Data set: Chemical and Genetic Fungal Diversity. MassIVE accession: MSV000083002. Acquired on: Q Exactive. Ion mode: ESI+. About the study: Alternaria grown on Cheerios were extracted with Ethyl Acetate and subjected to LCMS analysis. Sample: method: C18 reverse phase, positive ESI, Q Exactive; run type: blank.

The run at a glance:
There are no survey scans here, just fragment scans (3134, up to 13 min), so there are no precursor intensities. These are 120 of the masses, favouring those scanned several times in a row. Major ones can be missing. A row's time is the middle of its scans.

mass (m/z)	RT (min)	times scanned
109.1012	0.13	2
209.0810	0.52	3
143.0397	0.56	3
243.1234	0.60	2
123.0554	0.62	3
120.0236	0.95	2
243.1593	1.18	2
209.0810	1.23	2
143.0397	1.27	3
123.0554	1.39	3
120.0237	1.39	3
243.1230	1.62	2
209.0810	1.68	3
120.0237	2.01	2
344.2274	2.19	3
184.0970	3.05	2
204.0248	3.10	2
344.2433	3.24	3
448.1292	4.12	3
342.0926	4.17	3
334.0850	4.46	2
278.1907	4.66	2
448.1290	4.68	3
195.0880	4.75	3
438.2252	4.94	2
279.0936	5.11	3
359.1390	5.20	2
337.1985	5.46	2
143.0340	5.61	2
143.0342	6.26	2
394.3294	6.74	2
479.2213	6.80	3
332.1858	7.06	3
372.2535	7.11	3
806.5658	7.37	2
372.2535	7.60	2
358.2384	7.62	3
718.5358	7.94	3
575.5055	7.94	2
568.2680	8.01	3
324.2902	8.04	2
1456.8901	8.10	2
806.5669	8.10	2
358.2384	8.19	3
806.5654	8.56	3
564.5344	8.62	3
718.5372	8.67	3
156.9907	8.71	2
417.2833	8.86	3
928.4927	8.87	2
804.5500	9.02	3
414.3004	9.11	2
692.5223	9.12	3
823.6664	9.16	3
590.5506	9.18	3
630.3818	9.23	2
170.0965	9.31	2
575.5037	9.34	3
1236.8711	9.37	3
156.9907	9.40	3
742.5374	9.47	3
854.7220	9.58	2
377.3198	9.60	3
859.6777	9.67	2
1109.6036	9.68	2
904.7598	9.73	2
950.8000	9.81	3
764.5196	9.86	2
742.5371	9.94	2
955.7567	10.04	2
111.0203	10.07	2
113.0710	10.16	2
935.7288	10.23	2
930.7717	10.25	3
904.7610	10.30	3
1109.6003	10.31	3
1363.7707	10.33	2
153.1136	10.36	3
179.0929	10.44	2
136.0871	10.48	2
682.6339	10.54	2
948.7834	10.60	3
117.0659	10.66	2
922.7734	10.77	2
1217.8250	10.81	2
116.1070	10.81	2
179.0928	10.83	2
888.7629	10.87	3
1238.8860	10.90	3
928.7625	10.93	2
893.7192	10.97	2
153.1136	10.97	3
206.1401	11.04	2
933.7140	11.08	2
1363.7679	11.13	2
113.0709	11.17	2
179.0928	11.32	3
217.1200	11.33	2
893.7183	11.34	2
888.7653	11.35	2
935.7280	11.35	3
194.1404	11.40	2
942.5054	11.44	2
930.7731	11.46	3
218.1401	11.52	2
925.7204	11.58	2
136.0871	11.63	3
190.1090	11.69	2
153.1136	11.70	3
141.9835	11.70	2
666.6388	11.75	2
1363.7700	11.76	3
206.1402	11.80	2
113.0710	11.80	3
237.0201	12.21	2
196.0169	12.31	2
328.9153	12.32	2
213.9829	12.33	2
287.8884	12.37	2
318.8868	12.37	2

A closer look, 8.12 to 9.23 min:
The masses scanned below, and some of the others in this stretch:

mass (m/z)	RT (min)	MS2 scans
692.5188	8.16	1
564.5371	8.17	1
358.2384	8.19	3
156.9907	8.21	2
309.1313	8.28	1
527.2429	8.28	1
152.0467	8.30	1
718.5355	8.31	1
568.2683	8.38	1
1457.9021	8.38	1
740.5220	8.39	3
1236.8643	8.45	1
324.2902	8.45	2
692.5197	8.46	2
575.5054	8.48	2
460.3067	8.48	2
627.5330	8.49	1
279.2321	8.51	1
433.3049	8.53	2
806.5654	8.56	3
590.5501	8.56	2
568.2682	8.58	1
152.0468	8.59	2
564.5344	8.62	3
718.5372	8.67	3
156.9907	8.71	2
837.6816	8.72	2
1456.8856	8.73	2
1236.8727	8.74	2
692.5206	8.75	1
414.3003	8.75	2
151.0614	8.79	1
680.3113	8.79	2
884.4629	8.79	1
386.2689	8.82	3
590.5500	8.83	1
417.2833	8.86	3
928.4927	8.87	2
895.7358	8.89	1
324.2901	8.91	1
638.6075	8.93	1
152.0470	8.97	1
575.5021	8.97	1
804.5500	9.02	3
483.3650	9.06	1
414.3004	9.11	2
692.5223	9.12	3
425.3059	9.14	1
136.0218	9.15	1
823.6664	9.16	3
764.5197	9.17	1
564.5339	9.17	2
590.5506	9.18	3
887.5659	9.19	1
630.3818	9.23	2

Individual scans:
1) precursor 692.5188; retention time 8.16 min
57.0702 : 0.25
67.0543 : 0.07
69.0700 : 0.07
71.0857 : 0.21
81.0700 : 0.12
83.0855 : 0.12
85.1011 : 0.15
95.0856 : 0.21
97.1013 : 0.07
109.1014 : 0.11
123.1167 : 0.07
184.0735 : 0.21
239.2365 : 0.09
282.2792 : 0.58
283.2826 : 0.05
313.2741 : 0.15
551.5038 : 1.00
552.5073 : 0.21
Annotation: Composition C37H75NO8P+; not identified further. Confidence 1.00. Class: Glycerophospholipids.
Fragment ions:
  551.5038 = C35H67O4+ (C2H8NO4P lost)
  313.2741 = C19H37O3+
  282.2792 = C18H36NO+
  239.2365 = C16H31O+
  184.0735 = C5H15NO4P+
  123.1167 = C9H15+
  109.1014 = C8H13+
  97.1013 = C7H13+
  95.0856 = C7H11+
  85.1011 = C6H13+
  83.0855 = C6H11+
  81.0700 = C6H9+
  71.0857 = C5H11+
  69.0700 = C5H9+
  67.0543 = C5H7+
  57.0702 = C4H9+

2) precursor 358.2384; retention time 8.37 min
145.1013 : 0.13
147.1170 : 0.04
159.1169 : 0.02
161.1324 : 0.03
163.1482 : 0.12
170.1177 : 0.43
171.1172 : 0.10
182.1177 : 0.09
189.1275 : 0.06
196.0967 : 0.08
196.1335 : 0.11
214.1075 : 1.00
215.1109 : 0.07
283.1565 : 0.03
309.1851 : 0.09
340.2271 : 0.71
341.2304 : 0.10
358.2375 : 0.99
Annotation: Mass differences fit H2O to 340.2271. By mass alone: 171.1172 C13H15+, 170.1177 C9H16NO2+, 163.1482 C12H19+, 145.1013 C11H13+.

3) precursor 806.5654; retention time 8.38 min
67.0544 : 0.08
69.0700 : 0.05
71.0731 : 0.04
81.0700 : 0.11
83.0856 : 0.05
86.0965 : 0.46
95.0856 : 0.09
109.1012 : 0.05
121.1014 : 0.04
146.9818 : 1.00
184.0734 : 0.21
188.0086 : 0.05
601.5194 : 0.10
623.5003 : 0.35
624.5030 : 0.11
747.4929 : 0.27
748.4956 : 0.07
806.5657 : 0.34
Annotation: Ion C44H82NNaO8P+, likely [M+Na]+ of C44H82NO8P; structure open. Confidence 0.84. Class: Glycerophospholipids.
Fragment ions:
  806.5657 = C44H82NNaO8P+ (precursor)
  747.4929 = C41H73NaO8P+ (C3H9N lost)
  188.0086 = C4H8NNaO4P+
  146.9818 = C2H5NaO4P+
  109.1012 = C8H13+
  95.0856 = C7H11+
  86.0965 = C5H12N+
  83.0856 = C6H11+
  81.0700 = C6H9+
  69.0700 = C5H9+
  67.0544 = C5H7+

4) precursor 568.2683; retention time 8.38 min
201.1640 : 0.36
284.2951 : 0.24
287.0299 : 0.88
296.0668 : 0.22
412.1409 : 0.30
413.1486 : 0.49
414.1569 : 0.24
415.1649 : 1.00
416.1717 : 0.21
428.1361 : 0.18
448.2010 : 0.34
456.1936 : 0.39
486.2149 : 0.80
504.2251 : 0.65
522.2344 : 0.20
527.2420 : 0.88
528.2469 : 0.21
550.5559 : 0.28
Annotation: No annotation.

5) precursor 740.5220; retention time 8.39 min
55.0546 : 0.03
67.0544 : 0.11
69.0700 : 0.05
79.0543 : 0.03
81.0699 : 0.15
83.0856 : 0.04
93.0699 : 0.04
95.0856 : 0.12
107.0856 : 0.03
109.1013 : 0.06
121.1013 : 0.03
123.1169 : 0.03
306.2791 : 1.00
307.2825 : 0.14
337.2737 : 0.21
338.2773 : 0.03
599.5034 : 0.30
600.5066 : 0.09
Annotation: Ion C41H75NO8P+, likely [M+H]+ of C41H74NO8P; structure open. Confidence 0.99. Class: Glycerophospholipids.
Fragment ions:
  599.5034 = C39H67O4+ (C2H8NO4P lost)
  337.2737 = C21H37O3+
  306.2791 = C20H36NO+
  109.1013 = C8H13+
  95.0856 = C7H11+
  83.0856 = C6H11+
  81.0699 = C6H9+
  69.0700 = C5H9+
  67.0544 = C5H7+

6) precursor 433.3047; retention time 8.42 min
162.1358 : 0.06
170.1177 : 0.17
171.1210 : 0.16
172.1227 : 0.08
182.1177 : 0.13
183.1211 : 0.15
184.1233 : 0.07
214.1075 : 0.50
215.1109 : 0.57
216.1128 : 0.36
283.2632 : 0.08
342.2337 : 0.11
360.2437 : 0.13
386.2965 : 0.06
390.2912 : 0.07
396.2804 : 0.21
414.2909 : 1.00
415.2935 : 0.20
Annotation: By mass alone: 170.1177 C9H16NO2+.

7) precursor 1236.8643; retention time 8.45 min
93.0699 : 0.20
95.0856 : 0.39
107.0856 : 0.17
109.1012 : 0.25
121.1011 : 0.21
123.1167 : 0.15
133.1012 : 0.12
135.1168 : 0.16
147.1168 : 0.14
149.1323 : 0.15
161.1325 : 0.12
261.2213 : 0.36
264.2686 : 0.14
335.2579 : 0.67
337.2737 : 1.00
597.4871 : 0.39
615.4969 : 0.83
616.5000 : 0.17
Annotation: By mass alone: 161.1325 C12H17+, 149.1323 C11H17+, 147.1168 C11H15+, 135.1168 C10H15+, 133.1012 C10H13+, 123.1167 C9H15+, 121.1011 C9H13+, 109.1012 C8H13+, 107.0856 C8H11+, 95.0856 C7H11+, 93.0699 C7H9+.

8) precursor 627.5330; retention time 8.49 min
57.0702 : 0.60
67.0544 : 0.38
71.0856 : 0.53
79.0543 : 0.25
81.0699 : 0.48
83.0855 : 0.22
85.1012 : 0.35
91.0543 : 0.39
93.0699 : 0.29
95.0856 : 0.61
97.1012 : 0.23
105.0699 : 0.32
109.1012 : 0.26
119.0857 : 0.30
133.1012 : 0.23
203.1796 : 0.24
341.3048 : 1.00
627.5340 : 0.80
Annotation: Ion formula probably C41H71O4+. Confidence 0.51.
Fragment ions:
  627.5340 = C41H71O4+ (precursor)
  341.3048 = C21H41O3+
  203.1796 = C15H23+
  133.1012 = C10H13+
  119.0857 = C9H11+
  109.1012 = C8H13+
  105.0699 = C8H9+
  97.1012 = C7H13+
  95.0856 = C7H11+
  93.0699 = C7H9+
  91.0543 = C7H7+
  85.1012 = C6H13+
  83.0855 = C6H11+
  81.0699 = C6H9+
  79.0543 = C6H7+
  71.0856 = C5H11+
  67.0544 = C5H7+
  57.0702 = C4H9+

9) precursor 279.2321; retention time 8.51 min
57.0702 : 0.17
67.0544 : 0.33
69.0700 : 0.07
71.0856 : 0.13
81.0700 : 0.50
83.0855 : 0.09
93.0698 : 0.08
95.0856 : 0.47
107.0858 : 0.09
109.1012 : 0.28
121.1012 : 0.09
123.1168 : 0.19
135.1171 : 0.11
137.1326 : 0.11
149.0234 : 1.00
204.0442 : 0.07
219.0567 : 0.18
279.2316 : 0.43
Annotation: Composition C18H31O2+; not identified further. Confidence 1.00. Class: Fatty Acyls.
Fragment ions:
  279.2316 = C18H31O2+ (precursor)
  137.1326 = C10H17+ (C8H14O2 lost)
  135.1171 = C10H15+ (C8H16O2 lost)
  123.1168 = C9H15+ (C9H16O2 lost)
  121.1012 = C9H13+ (C9H18O2 lost)
  109.1012 = C8H13+ (C10H18O2 lost)
  107.0858 = C8H11+ (C10H20O2 lost)
  95.0856 = C7H11+ (C11H20O2 lost)
  93.0698 = C7H9+ (C11H22O2 lost)
  83.0855 = C6H11+ (C12H20O2 lost)
  81.0700 = C6H9+ (C12H22O2 lost)
  71.0856 = C5H11+
  69.0700 = C5H9+
  67.0544 = C5H7+
  57.0702 = C4H9+

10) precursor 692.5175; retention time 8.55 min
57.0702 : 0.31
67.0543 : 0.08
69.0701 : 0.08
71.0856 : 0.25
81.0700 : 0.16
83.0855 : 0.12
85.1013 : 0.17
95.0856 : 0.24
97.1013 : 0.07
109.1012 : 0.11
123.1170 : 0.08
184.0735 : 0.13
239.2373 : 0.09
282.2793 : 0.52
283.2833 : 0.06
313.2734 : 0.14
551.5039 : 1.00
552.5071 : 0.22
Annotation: By mass alone: 123.1170 C9H15+, 109.1012 C8H13+, 97.1013 C7H13+, 95.0856 C7H11+, 85.1013 C6H13+, 83.0855 C6H11+, 81.0700 C6H9+, 71.0856 C5H11+, 69.0701 C5H9+, 67.0543 C5H7+, 57.0702 C4H9+.

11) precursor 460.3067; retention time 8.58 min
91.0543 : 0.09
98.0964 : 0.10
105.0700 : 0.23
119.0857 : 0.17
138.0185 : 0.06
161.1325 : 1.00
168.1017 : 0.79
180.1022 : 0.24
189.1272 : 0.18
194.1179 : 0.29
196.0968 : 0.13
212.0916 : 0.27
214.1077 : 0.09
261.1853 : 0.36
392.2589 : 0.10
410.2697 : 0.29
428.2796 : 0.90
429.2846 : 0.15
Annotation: Ion C27H42NO5+, likely [M+H]+ of C27H41NO5; structure open. Confidence 0.88.
Fragment ions:
  428.2796 = C26H38NO4+ (CH4O lost)
  410.2697 = C26H36NO3+
  392.2589 = C26H34NO2+
  261.1853 = C17H25O2+ (C10H17NO3 lost)
  214.1077 = C10H16NO4+
  212.0916 = C10H14NO4+
  196.0968 = C10H14NO3+
  194.1179 = C11H16NO2+
  189.1272 = C13H17O+
  180.1022 = C10H14NO2+
  168.1017 = C9H14NO2+
  161.1325 = C12H17+
  138.0185 = C6H4NO3+
  119.0857 = C9H11+
  105.0700 = C8H9+
  98.0964 = C6H12N+
  91.0543 = C7H7+

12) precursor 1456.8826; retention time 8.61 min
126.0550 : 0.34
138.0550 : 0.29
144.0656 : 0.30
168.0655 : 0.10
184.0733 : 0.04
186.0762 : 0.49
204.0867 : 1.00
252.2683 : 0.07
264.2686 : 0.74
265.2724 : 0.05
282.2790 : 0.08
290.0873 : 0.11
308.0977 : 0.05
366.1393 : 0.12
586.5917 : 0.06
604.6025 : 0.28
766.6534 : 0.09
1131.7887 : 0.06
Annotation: [M+H]+ of C71H129N3O27; a weak lead is CCCCCCCCCCCCCC=CC(O)C(COC1OC(CO)C(OC2OC(CO)C(OC3OC(CO)C(O)C(O)C3NC(C)=O)C(OC3(C(=O)O)CC(O)C(NC(=O)CO)C(C(O)C(O)CO)O3)C2O)C(O)C1O)NC(=O)CCCCCCCCCCCCCCCCCCCCC or something close to it. Confidence 0.52. Class: Sphingolipids.
Ranked candidates for C71H129N3O27 [M+H]+:
  CCCCCCCCCCCCCC=CC(O)C(COC1OC(CO)C(OC2OC(CO)C(OC3OC(CO)C(O)C(O)C3NC(C)=O)C(OC3(C(=O)O)CC(O)C(NC(=O)CO)C(C(O)C(O)CO)O3)C2O)C(O)C1O)NC(=O)CCCCCCCCCCCCCCCCCCCCC, p=0.46
  something else, p=0.54
Fragment ions:
  1131.7887 = C60H111N2O17+
  366.1393 = C14H24NO10+
  308.0977 = C11H18NO9+
  290.0873 = C11H16NO8+
  282.2790 = C18H36NO+
  264.2686 = C18H34N+
  252.2683 = C17H34N+
  204.0867 = C8H14NO5+
  186.0762 = C8H12NO4+
  168.0655 = C8H10NO3+
  144.0656 = C6H10NO3+
  138.0550 = C7H8NO2+
  126.0550 = C6H8NO2+

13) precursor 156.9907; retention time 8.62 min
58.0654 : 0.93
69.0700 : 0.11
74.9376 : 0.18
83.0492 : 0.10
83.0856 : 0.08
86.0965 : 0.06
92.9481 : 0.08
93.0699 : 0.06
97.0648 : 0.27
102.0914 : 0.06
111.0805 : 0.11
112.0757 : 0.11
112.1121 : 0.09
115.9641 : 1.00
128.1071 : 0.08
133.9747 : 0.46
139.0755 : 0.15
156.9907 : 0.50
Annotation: No confident match or formula.

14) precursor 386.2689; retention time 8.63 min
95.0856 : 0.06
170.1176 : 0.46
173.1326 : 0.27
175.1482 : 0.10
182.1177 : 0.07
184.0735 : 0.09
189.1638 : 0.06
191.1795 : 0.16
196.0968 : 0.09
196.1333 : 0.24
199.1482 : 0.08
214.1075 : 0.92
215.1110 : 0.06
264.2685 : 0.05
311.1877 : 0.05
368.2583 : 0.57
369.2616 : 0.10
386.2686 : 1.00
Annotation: Ion C24H36NO3+, likely [M+H]+ of C24H35NO3; structure open. Confidence 0.92.
Fragment ions:
  386.2686 = C24H36NO3+ (precursor)
  368.2583 = C24H34NO2+ (H2O lost)
  199.1482 = C15H19+ (C9H17NO3 lost)
  196.1333 = C11H18NO2+ (C13H18O lost)
  196.0968 = C10H14NO3+ (C14H22 lost)
  191.1795 = C14H23+ (C10H13NO3 lost)
  189.1638 = C14H21+ (C10H15NO3 lost)
  182.1177 = C10H16NO2+
  175.1482 = C13H19+
  173.1326 = C13H17+
  170.1176 = C9H16NO2+
  95.0856 = C7H11+

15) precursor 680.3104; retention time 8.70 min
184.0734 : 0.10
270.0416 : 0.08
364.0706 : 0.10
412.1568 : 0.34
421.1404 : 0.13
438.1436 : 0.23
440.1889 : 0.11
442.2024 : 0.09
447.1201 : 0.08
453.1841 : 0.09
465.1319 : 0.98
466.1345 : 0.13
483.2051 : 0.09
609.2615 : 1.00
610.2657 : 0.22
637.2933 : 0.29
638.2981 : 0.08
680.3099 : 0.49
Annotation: Best formula C36H38FN9O4 as [M+H]+; not identified further.
Fragment ions:
  680.3099 = C36H39FN9O4+ (precursor)
  609.2615 = C34H34FN6O4+ (C2H5N3 lost)
  465.1319 = C25H17N6O4+
  421.1404 = C24H17N6O2+

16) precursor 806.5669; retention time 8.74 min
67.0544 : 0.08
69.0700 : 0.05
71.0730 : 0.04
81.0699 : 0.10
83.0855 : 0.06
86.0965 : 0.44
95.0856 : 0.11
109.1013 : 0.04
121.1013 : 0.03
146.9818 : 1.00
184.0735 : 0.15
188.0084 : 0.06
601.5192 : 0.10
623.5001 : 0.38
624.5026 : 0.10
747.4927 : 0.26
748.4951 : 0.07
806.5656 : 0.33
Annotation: Ion C44H82NNaO8P+, likely [M+Na]+ of C44H82NO8P; structure open. Confidence 0.84. Class: Glycerophospholipids.
Fragment ions:
  806.5656 = C44H82NNaO8P+ (precursor)
  747.4927 = C41H73NaO8P+ (C3H9N lost)
  188.0084 = C4H8NNaO4P+
  146.9818 = C2H5NaO4P+
  109.1013 = C8H13+
  95.0856 = C7H11+
  86.0965 = C5H12N+
  83.0855 = C6H11+
  81.0699 = C6H9+
  69.0700 = C5H9+
  67.0544 = C5H7+

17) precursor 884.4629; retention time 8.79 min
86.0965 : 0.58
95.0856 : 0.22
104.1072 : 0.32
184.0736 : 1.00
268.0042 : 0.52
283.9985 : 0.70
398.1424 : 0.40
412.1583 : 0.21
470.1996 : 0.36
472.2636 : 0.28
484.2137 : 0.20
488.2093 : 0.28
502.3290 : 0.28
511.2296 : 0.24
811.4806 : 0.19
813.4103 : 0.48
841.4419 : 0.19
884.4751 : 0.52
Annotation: By mass alone: 104.1072 C5H14NO+, 95.0856 C7H11+, 86.0965 C5H12N+. Possible markers: 104.1072 (choline).

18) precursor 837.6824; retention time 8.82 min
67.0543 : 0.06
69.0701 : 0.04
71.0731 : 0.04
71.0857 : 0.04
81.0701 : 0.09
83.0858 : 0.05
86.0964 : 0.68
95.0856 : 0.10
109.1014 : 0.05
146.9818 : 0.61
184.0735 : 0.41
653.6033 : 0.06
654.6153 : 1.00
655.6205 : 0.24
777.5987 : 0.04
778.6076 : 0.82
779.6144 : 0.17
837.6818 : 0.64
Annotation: Ion C47H95N2NaO6P+, likely [M+Na]+ of C47H95N2O6P; structure open. A better scan would help confirm this. Confidence 0.77.
Fragment ions:
  837.6818 = C47H95N2NaO6P+ (precursor)
  778.6076 = C44H86NNaO6P+ (C3H9N lost)
  654.6153 = C42H81NNaO2+ (C5H14NO4P lost)
  146.9818 = C2H5NaO4P+
  109.1014 = C8H13+
  95.0856 = C7H11+
  86.0964 = C5H12N+
  83.0858 = C6H11+
  81.0701 = C6H9+
  71.0857 = C5H11+
  69.0701 = C5H9+
  67.0543 = C5H7+

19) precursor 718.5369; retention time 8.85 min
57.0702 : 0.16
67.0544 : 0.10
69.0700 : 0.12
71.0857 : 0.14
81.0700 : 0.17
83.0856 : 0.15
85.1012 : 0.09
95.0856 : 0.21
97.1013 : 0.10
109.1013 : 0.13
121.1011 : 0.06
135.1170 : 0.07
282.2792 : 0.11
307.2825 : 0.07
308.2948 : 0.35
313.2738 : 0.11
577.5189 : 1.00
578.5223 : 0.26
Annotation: Composition C39H77NO8P+; not identified further. Confidence 1.00. Class: Glycerophospholipids.
Fragment ions:
  577.5189 = C37H69O4+ (C2H8NO4P lost)
  313.2738 = C19H37O3+
  308.2948 = C20H38NO+
  282.2792 = C18H36NO+
  135.1170 = C10H15+
  121.1011 = C9H13+
  109.1013 = C8H13+
  97.1013 = C7H13+
  95.0856 = C7H11+
  85.1012 = C6H13+
  83.0856 = C6H11+
  81.0700 = C6H9+
  71.0857 = C5H11+
  69.0700 = C5H9+
  67.0544 = C5H7+
  57.0702 = C4H9+

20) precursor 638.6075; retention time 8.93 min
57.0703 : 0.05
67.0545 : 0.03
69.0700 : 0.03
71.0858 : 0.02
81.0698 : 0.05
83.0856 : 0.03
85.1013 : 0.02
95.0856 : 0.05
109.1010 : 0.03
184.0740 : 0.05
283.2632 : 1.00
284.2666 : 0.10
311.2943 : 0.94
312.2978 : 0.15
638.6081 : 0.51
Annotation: Composition C40H80NO4+; not identified further. Confidence 0.95.
Fragment ions:
  638.6081 = C40H80NO4+ (precursor)
  311.2943 = C20H39O2+
  283.2632 = C18H35O2+
  95.0856 = C7H11+
  81.0698 = C6H9+
  57.0703 = C4H9+

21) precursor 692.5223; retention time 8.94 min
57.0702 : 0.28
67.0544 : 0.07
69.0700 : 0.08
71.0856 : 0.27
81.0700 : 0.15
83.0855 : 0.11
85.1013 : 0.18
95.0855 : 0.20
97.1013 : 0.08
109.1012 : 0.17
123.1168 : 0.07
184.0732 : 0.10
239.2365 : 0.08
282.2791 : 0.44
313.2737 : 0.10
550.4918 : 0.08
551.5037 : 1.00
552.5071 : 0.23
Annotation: Composition C37H75NO8P+; not identified further. Confidence 1.00. Class: Glycerophospholipids.
Fragment ions:
  551.5037 = C35H67O4+ (C2H8NO4P lost)
  313.2737 = C19H37O3+
  282.2791 = C18H36NO+
  239.2365 = C16H31O+
  184.0732 = C5H15NO4P+
  123.1168 = C9H15+
  109.1012 = C8H13+
  97.1013 = C7H13+
  95.0855 = C7H11+
  85.1013 = C6H13+
  83.0855 = C6H11+
  81.0700 = C6H9+
  71.0856 = C5H11+
  69.0700 = C5H9+
  67.0544 = C5H7+
  57.0702 = C4H9+

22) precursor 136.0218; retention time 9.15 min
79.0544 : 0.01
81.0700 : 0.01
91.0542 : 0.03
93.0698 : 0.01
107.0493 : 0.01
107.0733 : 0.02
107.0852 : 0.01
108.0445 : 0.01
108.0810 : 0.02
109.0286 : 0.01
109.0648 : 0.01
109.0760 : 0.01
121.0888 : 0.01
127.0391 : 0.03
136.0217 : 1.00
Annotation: Not annotated.

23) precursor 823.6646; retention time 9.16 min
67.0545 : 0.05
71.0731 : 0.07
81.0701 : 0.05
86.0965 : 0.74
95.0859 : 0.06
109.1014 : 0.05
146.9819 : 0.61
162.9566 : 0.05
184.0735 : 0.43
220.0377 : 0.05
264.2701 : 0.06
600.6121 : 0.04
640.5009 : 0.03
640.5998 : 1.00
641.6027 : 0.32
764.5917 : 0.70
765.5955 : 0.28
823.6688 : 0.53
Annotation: [M+Na]+ of SM 41:1;O2, C46H93N2O6P. Confidence 0.97.
Fragment ions:
  823.6688 = C46H93N2NaO6P+ (precursor)
  764.5917 = C43H84NNaO6P+ (C3H9N lost)
  640.5998 = C41H79NNaO2+ (C5H14NO4P lost)
  146.9819 = C2H5NaO4P+
  109.1014 = C8H13+
  95.0859 = C7H11+
  86.0965 = C5H12N+
  81.0701 = C6H9+
  67.0545 = C5H7+

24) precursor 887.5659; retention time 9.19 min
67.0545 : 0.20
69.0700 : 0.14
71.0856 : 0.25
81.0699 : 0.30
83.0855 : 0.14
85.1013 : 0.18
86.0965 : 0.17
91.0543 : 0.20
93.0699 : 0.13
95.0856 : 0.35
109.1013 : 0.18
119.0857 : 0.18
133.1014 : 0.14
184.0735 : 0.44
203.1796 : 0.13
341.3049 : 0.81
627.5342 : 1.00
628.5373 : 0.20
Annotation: By mass alone: 133.1014 C10H13+, 119.0857 C9H11+, 109.1013 C8H13+, 95.0856 C7H11+, 93.0699 C7H9+, 91.0543 C7H7+, 86.0965 C5H12N+, 85.1013 C6H13+, 83.0855 C6H11+, 81.0699 C6H9+, 71.0856 C5H11+, 69.0700 C5H9+, 67.0545 C5H7+. Possible markers: 91.0543 (benzyl or tropylium).

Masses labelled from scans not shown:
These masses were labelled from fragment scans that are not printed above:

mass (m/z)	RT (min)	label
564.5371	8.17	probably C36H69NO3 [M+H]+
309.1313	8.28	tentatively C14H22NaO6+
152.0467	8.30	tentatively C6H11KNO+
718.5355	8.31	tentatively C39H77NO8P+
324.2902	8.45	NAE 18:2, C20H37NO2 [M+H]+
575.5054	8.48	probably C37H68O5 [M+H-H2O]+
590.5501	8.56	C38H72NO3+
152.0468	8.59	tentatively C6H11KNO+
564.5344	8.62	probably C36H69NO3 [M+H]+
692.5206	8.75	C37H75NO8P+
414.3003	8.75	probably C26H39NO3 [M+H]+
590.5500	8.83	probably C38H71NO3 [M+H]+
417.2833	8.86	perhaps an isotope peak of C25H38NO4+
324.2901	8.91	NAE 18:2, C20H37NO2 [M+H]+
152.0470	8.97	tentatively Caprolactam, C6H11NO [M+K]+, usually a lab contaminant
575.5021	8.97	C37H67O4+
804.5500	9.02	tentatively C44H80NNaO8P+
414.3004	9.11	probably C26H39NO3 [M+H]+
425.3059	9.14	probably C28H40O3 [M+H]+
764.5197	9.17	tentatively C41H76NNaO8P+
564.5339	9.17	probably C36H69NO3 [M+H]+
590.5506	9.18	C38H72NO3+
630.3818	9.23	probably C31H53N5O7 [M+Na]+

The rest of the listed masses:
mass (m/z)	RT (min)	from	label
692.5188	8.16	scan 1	C37H75NO8P+
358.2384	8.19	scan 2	not assigned
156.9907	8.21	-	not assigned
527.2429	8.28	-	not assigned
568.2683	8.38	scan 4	not assigned
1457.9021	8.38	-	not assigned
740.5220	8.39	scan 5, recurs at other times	probably C41H74NO8P [M+H]+ (perhaps background, or a peak's tail)
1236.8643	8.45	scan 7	not assigned
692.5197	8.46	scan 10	not assigned
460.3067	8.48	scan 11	probably C27H41NO5 [M+H]+
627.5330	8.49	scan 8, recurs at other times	tentatively C41H71O4+ (perhaps background, or a peak's tail)
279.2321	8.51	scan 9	C18H31O2+
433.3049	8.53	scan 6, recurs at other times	not assigned (perhaps background, or a peak's tail)
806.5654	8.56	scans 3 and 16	probably C44H82NO8P [M+Na]+
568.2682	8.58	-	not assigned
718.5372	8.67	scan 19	C39H77NO8P+
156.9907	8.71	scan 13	not assigned
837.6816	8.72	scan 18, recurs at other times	probably C47H95N2O6P [M+Na]+ (perhaps background, or a peak's tail)
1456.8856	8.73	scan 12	tentatively CCCCCCCCCCCCCC=CC(O)C(COC1OC(CO)C(OC2OC(CO)C(OC3OC(CO)C(O)C(O)C3NC(C)=O)C(OC3(C(=O)O)CC(O)C(NC(=O)CO)C(C(O)C(O)CO)O3)C2O)C(O)C1O)NC(=O)CCCCCCCCCCCCCCCCCCCCC or an isomer, C71H129N3O27 [M+H]+
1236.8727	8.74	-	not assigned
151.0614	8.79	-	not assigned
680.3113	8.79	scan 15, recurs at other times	probably C36H38FN9O4 [M+H]+ (perhaps background, or a peak's tail)
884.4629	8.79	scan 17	not assigned
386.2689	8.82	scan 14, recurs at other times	probably C24H35NO3 [M+H]+ (perhaps background, or a peak's tail)
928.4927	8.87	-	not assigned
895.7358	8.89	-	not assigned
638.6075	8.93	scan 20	C40H80NO4+
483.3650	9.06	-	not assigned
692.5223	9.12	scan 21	C37H75NO8P+
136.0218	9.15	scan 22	not assigned
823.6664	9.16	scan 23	SM 41:1;O2, C46H93N2O6P [M+Na]+
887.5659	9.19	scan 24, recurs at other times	not assigned (perhaps background, or a peak's tail)